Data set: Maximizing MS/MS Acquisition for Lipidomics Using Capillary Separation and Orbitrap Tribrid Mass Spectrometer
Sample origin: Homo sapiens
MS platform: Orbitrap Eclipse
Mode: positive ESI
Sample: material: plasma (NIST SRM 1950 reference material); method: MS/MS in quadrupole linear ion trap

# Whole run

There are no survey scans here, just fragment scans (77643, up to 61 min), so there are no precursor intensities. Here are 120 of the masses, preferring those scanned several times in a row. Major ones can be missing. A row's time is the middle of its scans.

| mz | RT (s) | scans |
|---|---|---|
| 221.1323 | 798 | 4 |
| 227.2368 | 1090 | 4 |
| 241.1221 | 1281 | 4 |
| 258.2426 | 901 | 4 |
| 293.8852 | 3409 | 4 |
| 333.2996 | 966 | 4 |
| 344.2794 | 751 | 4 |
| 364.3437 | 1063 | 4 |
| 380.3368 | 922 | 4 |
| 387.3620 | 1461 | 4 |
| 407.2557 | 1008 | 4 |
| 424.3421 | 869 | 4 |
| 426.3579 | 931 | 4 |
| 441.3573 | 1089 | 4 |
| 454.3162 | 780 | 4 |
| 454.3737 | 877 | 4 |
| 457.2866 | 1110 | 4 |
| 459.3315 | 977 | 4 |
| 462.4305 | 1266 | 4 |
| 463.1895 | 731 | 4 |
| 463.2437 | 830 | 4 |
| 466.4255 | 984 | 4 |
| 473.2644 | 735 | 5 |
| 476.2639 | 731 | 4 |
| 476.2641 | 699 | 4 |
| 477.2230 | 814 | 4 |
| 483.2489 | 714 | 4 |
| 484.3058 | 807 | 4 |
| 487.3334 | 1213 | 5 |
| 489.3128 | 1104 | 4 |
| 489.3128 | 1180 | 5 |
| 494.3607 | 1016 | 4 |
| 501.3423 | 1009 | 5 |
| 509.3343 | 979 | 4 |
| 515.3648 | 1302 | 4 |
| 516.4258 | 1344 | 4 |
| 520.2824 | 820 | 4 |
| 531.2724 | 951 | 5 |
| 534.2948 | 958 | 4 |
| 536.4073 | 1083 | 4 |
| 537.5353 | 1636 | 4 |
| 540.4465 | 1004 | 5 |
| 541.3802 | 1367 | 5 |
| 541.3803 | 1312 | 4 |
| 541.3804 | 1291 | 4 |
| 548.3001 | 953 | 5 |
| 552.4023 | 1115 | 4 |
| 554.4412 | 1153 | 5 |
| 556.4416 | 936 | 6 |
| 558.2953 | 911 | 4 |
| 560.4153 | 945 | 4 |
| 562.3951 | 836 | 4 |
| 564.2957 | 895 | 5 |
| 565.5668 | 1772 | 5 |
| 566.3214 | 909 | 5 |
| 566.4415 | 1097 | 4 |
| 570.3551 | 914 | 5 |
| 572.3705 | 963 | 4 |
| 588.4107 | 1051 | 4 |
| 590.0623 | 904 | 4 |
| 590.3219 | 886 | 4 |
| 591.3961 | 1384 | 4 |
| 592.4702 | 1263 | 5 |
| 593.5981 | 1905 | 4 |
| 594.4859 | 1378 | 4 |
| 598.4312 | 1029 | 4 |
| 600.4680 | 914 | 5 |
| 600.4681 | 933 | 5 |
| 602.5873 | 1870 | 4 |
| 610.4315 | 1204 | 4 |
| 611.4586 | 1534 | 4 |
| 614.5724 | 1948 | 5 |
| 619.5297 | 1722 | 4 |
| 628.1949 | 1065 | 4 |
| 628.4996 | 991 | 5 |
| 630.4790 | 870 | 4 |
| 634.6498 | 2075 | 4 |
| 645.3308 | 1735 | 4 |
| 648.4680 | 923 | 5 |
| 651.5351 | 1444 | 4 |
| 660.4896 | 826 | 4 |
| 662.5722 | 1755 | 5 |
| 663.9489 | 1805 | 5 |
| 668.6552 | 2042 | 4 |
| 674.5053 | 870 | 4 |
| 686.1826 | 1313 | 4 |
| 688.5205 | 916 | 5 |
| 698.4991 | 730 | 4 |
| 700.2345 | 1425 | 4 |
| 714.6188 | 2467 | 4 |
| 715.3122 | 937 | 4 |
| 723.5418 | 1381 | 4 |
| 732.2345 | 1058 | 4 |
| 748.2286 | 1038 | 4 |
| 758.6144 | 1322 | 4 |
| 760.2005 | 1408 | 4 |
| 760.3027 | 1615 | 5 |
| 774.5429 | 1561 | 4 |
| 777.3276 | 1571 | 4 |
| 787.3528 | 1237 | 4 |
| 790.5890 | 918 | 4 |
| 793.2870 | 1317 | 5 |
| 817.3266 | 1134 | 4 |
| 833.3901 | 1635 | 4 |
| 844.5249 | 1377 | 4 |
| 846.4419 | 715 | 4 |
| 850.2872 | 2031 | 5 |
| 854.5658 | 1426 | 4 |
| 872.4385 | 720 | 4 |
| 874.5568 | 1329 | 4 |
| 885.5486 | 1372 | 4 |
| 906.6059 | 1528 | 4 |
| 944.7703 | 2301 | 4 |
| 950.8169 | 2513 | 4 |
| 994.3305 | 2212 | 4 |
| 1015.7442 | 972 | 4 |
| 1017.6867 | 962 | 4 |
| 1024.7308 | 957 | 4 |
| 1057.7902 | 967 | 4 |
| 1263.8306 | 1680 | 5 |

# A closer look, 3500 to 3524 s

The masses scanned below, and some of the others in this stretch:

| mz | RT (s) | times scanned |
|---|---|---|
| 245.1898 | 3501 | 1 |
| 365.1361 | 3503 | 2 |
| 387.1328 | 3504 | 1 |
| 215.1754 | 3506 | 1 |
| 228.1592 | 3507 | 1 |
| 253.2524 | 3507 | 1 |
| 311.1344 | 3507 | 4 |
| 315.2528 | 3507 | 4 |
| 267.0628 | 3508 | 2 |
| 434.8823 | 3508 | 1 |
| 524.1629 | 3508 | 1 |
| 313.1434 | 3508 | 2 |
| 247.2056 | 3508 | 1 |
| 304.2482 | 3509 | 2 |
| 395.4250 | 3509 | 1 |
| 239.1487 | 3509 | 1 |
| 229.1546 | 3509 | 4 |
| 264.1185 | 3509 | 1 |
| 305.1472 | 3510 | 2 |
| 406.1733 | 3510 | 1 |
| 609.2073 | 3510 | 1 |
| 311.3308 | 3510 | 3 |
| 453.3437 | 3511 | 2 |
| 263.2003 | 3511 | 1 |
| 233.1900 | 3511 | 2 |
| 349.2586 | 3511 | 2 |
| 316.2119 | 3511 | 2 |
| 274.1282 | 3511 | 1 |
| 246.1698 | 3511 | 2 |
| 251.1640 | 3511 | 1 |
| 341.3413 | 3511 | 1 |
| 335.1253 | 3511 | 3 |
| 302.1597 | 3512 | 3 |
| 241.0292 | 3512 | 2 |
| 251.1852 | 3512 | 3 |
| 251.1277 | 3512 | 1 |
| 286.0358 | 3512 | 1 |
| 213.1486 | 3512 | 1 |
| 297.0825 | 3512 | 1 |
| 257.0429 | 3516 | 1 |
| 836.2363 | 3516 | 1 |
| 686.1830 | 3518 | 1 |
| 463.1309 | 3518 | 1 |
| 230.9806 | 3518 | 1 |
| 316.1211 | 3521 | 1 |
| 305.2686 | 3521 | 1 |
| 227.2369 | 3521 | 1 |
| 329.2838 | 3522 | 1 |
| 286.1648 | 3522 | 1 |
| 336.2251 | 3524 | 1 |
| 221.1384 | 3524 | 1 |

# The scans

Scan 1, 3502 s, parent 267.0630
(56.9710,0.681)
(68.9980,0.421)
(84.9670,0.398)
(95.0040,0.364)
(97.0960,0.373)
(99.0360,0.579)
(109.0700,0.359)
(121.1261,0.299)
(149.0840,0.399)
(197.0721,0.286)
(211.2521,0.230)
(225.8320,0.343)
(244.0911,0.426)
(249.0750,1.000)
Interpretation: Unassigned.

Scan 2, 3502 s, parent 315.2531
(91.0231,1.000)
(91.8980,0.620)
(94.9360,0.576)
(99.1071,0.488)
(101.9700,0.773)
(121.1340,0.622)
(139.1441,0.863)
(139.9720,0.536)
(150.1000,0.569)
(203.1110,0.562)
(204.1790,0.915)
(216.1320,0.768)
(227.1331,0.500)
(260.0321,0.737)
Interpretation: Tentative composition C18H35O4+. Some main peaks are unassigned, so the spectrum may be mixed.

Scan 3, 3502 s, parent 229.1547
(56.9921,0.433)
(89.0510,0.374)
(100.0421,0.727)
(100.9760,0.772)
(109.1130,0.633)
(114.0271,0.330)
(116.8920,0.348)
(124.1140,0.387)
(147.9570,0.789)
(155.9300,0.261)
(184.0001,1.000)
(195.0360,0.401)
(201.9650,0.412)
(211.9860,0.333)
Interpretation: Tentative composition C11H21N2O3+. A better scan would help confirm this. Some main peaks are unassigned, so the spectrum may be mixed.

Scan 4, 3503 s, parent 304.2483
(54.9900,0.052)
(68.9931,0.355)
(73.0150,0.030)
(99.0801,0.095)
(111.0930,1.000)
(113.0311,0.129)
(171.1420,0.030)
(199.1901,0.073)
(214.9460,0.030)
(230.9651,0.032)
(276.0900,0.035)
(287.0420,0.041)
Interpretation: Tentative composition C16H34NO4+. Some main peaks are unassigned, so the spectrum may be mixed.

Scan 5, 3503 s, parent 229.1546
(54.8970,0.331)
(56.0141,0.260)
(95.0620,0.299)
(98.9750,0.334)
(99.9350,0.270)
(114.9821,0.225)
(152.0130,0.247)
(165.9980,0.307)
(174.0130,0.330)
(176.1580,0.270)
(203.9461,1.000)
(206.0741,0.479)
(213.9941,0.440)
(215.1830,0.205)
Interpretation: Tentative composition C11H21N2O3+. A better scan would help confirm this. Some main peaks are unassigned, so the spectrum may be mixed.

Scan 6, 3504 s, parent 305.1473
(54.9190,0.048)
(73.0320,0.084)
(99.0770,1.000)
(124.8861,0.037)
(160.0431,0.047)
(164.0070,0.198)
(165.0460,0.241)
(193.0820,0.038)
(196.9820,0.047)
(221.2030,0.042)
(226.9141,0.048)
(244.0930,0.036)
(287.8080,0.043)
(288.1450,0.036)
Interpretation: Tentative composition C14H22N2NaO4+. This ion alone may not settle the call.

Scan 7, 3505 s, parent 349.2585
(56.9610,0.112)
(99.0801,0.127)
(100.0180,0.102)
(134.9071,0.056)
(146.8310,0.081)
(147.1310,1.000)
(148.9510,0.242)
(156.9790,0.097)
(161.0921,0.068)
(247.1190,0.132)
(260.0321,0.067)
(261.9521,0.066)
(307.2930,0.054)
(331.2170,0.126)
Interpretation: Unknown.

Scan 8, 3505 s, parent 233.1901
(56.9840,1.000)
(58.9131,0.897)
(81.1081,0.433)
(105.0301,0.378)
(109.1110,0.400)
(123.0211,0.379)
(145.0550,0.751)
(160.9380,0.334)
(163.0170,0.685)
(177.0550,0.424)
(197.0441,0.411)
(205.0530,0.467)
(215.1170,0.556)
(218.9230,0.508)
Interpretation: Tentative composition C16H25O+. Some main peaks are unassigned, so the spectrum may be mixed.

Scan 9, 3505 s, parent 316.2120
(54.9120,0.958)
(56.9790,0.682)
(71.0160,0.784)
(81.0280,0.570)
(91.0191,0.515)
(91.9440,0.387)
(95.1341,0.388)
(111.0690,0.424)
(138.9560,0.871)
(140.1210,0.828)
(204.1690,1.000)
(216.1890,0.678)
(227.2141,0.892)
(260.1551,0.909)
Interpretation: Tentative composition C16H30NO5+. A better scan would help confirm this. Some main peaks are unassigned, so the spectrum may be mixed.

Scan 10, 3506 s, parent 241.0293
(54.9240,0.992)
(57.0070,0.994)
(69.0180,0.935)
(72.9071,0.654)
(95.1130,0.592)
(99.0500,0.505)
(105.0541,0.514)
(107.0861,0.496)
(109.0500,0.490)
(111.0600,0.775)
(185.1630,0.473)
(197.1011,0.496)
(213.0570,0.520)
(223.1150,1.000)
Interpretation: Tentative composition C12H10NaO2S+. This ion alone may not settle the call. Some main peaks are unassigned, so the spectrum may be mixed.

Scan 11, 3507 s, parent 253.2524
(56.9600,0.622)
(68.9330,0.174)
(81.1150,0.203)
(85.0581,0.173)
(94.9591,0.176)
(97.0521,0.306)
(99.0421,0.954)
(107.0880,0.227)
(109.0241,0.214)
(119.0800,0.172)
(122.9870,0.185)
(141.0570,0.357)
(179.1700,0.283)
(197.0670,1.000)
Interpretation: Unassigned.

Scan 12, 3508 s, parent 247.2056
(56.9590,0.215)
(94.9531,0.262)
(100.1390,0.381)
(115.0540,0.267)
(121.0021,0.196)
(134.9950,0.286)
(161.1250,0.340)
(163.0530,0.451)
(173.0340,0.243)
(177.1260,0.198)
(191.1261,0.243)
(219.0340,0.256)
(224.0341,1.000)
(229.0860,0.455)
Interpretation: Unknown.

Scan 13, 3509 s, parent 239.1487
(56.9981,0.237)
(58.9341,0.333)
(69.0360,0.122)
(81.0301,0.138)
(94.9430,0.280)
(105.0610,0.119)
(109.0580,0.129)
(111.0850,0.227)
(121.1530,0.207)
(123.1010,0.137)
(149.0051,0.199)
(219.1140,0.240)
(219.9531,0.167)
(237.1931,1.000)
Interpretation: Unassigned.

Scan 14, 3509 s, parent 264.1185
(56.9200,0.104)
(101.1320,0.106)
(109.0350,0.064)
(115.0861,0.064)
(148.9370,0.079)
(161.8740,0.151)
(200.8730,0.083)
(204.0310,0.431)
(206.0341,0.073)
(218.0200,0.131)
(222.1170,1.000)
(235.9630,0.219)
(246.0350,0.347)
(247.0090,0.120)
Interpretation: Unassigned.

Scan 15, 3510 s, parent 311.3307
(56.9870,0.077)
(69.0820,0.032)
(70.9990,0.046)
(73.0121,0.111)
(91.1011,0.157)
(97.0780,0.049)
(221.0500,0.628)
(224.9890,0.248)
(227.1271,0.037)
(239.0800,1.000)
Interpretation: Reads as siloxane background ion. A better scan would help confirm this. Estimated probability 0.93.

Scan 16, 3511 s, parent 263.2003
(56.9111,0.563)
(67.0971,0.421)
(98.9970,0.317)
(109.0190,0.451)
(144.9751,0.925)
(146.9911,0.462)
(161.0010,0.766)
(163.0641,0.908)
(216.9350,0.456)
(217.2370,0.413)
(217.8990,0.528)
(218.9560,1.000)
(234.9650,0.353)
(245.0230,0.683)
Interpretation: Not annotated.

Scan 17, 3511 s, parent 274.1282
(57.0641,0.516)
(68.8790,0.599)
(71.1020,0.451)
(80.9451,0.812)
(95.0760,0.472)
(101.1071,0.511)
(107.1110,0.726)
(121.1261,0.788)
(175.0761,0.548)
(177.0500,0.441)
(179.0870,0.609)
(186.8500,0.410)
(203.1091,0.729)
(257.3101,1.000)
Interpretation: Unassigned.

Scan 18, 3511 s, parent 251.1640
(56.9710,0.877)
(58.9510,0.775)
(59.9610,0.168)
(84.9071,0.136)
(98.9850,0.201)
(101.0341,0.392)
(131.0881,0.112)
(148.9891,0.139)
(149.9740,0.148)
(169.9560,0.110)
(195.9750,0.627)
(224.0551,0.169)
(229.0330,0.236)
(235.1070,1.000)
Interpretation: Tentative composition C15H23O3+. Some main peaks are unassigned, so the spectrum may be mixed.

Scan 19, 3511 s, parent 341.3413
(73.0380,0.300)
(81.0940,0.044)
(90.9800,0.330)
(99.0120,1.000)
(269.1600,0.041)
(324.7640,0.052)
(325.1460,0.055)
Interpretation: Tentative composition C22H45O2+. Some main peaks are unassigned, so the spectrum may be mixed.

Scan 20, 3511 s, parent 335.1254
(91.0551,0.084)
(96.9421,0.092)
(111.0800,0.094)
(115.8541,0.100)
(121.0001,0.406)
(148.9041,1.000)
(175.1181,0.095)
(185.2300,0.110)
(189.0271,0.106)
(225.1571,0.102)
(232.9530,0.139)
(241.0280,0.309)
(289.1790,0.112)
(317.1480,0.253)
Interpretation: No confident match or formula.

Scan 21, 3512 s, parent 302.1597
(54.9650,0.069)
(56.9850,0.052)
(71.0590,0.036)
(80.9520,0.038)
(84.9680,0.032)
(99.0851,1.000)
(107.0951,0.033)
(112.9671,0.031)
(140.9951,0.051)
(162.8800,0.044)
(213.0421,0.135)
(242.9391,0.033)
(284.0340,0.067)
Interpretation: Composition C14H24NO6+; not identified further. A better scan would help confirm this. Some main peaks are unassigned, so the spectrum may be mixed.

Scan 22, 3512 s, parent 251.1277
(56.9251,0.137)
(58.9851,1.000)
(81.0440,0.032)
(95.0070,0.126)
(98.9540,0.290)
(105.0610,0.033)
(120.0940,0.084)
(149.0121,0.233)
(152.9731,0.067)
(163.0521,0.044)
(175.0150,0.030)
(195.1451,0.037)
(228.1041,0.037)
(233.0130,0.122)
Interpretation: Composition C14H19O4+; not identified further. A better scan would help confirm this. Some main peaks are unassigned, so the spectrum may be mixed.

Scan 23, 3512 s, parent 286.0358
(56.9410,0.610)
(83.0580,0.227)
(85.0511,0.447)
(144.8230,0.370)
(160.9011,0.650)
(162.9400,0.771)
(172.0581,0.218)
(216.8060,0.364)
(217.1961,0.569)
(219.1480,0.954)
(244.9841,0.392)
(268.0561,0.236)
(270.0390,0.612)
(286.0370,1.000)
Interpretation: Unknown.

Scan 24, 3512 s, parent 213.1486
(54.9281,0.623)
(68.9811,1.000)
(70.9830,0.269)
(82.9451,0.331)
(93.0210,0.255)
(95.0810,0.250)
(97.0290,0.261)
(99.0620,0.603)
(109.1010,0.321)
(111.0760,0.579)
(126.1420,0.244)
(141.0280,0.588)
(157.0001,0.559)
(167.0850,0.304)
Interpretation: Tentative composition C12H21O3+. This spectrum alone may not be enough to confirm it. Some main peaks are unassigned, so the spectrum may be mixed.

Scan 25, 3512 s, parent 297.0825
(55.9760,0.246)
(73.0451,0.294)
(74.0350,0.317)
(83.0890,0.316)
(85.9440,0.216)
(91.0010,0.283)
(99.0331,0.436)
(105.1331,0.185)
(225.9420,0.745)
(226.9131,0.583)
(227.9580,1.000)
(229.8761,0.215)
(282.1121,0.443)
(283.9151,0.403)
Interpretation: Unassigned.

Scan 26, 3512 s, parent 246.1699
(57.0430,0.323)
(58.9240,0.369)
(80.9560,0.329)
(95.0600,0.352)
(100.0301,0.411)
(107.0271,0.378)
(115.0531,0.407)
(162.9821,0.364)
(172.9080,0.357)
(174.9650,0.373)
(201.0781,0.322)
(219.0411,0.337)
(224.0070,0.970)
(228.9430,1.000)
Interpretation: Tentative composition C12H24NO4+. Some main peaks are unassigned, so the spectrum may be mixed.

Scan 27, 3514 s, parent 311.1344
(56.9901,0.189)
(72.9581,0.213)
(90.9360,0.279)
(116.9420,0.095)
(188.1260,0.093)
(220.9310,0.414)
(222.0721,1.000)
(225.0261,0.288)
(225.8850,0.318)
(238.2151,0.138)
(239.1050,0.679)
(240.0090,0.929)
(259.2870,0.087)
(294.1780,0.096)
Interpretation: Reads as siloxane background ion. A better scan would help confirm this. Estimated probability 0.93.

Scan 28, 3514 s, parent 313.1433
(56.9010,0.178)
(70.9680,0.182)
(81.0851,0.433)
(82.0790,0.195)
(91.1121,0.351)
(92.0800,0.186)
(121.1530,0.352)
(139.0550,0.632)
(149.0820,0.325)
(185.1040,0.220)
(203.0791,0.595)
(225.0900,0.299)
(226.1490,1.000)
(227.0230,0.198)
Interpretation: No confident match or formula.

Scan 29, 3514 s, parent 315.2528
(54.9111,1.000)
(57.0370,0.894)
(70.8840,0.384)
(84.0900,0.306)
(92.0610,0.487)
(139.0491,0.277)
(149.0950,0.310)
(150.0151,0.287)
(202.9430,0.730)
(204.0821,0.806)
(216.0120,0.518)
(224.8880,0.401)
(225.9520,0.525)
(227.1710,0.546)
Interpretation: Tentative composition C18H35O4+. Some main peaks are unassigned, so the spectrum may be mixed.

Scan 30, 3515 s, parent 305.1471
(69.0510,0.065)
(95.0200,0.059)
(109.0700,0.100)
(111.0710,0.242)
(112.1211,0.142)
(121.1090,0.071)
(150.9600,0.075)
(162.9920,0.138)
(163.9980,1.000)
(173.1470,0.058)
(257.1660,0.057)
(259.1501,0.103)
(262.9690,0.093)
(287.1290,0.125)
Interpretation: Tentative composition C14H22N2NaO4+. A better scan would help confirm this.

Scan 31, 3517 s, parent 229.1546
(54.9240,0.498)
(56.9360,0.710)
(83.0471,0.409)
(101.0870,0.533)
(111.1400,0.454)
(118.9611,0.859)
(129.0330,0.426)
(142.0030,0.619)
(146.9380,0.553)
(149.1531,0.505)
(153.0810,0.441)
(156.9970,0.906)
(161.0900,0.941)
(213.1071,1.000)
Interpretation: Tentative composition C11H21N2O3+. A better scan would help confirm this. Some main peaks are unassigned, so the spectrum may be mixed.

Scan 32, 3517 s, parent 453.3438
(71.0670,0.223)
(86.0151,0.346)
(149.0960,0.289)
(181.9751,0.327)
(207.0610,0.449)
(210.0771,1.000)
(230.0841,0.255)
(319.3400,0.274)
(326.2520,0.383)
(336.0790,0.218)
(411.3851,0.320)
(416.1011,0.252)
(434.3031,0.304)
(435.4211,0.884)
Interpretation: No annotation.

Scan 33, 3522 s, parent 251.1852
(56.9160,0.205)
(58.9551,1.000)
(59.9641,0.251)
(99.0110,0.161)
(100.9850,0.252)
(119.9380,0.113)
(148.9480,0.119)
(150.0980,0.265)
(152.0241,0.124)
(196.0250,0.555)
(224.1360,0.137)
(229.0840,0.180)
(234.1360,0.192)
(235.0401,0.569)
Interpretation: Unknown.

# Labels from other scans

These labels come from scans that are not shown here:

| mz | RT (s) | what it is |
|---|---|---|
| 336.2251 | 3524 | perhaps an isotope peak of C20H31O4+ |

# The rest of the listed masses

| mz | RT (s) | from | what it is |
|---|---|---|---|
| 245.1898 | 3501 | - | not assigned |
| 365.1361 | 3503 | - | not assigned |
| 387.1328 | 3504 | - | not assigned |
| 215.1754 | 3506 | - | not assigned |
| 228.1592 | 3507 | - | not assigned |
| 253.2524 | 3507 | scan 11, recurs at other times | not assigned (perhaps background, or a peak's tail) |
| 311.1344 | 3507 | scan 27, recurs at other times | probably a siloxane background ion (perhaps background, or a peak's tail) |
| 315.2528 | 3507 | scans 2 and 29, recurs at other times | tentatively C18H35O4+ (the spectrum may be mixed) (perhaps background, or a peak's tail) |
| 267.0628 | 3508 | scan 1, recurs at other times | not assigned (perhaps background, or a peak's tail) |
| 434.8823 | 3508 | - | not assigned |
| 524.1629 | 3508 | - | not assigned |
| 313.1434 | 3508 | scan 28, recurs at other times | not assigned (perhaps background, or a peak's tail) |
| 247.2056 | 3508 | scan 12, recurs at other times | not assigned (perhaps background, or a peak's tail) |
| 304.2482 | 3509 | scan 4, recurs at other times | tentatively C16H34NO4+ (the spectrum may be mixed) (perhaps background, or a peak's tail) |
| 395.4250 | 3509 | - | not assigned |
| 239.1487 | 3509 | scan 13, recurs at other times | not assigned (perhaps background, or a peak's tail) |
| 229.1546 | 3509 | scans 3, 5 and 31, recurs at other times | tentatively C11H21N2O3+ (the spectrum may be mixed) (perhaps background, or a peak's tail) |
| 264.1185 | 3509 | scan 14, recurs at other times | not assigned (perhaps background, or a peak's tail) |
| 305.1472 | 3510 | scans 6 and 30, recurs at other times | tentatively C14H22N2NaO4+ (perhaps background, or a peak's tail) |
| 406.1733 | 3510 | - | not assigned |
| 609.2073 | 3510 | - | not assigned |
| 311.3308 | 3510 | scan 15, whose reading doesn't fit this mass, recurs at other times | not assigned (perhaps background, or a peak's tail) |
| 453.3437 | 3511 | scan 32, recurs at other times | not assigned (perhaps background, or a peak's tail) |
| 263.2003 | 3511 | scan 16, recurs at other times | not assigned (perhaps background, or a peak's tail) |
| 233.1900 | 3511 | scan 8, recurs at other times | tentatively C16H25O+ (the spectrum may be mixed) (perhaps background, or a peak's tail) |
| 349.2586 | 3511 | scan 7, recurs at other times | not assigned (perhaps background, or a peak's tail) |
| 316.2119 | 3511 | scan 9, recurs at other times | tentatively C16H30NO5+ (the spectrum may be mixed) (perhaps background, or a peak's tail) |
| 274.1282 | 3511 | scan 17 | not assigned |
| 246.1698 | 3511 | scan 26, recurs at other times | tentatively C12H24NO4+ (the spectrum may be mixed) (perhaps background, or a peak's tail) |
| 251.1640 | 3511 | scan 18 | tentatively C15H23O3+ (the spectrum may be mixed) |
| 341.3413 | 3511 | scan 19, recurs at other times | tentatively C22H45O2+ (the spectrum may be mixed) (perhaps background, or a peak's tail) |
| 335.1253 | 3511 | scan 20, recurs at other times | not assigned (perhaps background, or a peak's tail) |
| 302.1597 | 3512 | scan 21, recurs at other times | probably C14H24NO6+ (the spectrum may be mixed) (perhaps background, or a peak's tail) |
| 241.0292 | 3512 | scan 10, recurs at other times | tentatively C12H10NaO2S+ (the spectrum may be mixed) (perhaps background, or a peak's tail) |
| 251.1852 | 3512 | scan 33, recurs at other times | not assigned (perhaps background, or a peak's tail) |
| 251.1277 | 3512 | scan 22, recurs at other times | probably C14H19O4+ (the spectrum may be mixed) (perhaps background, or a peak's tail) |
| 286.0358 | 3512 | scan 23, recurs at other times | not assigned (perhaps background, or a peak's tail) |
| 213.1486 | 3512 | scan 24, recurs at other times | tentatively C12H21O3+ (the spectrum may be mixed) (perhaps background, or a peak's tail) |
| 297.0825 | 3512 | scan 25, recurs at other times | not assigned (perhaps background, or a peak's tail) |
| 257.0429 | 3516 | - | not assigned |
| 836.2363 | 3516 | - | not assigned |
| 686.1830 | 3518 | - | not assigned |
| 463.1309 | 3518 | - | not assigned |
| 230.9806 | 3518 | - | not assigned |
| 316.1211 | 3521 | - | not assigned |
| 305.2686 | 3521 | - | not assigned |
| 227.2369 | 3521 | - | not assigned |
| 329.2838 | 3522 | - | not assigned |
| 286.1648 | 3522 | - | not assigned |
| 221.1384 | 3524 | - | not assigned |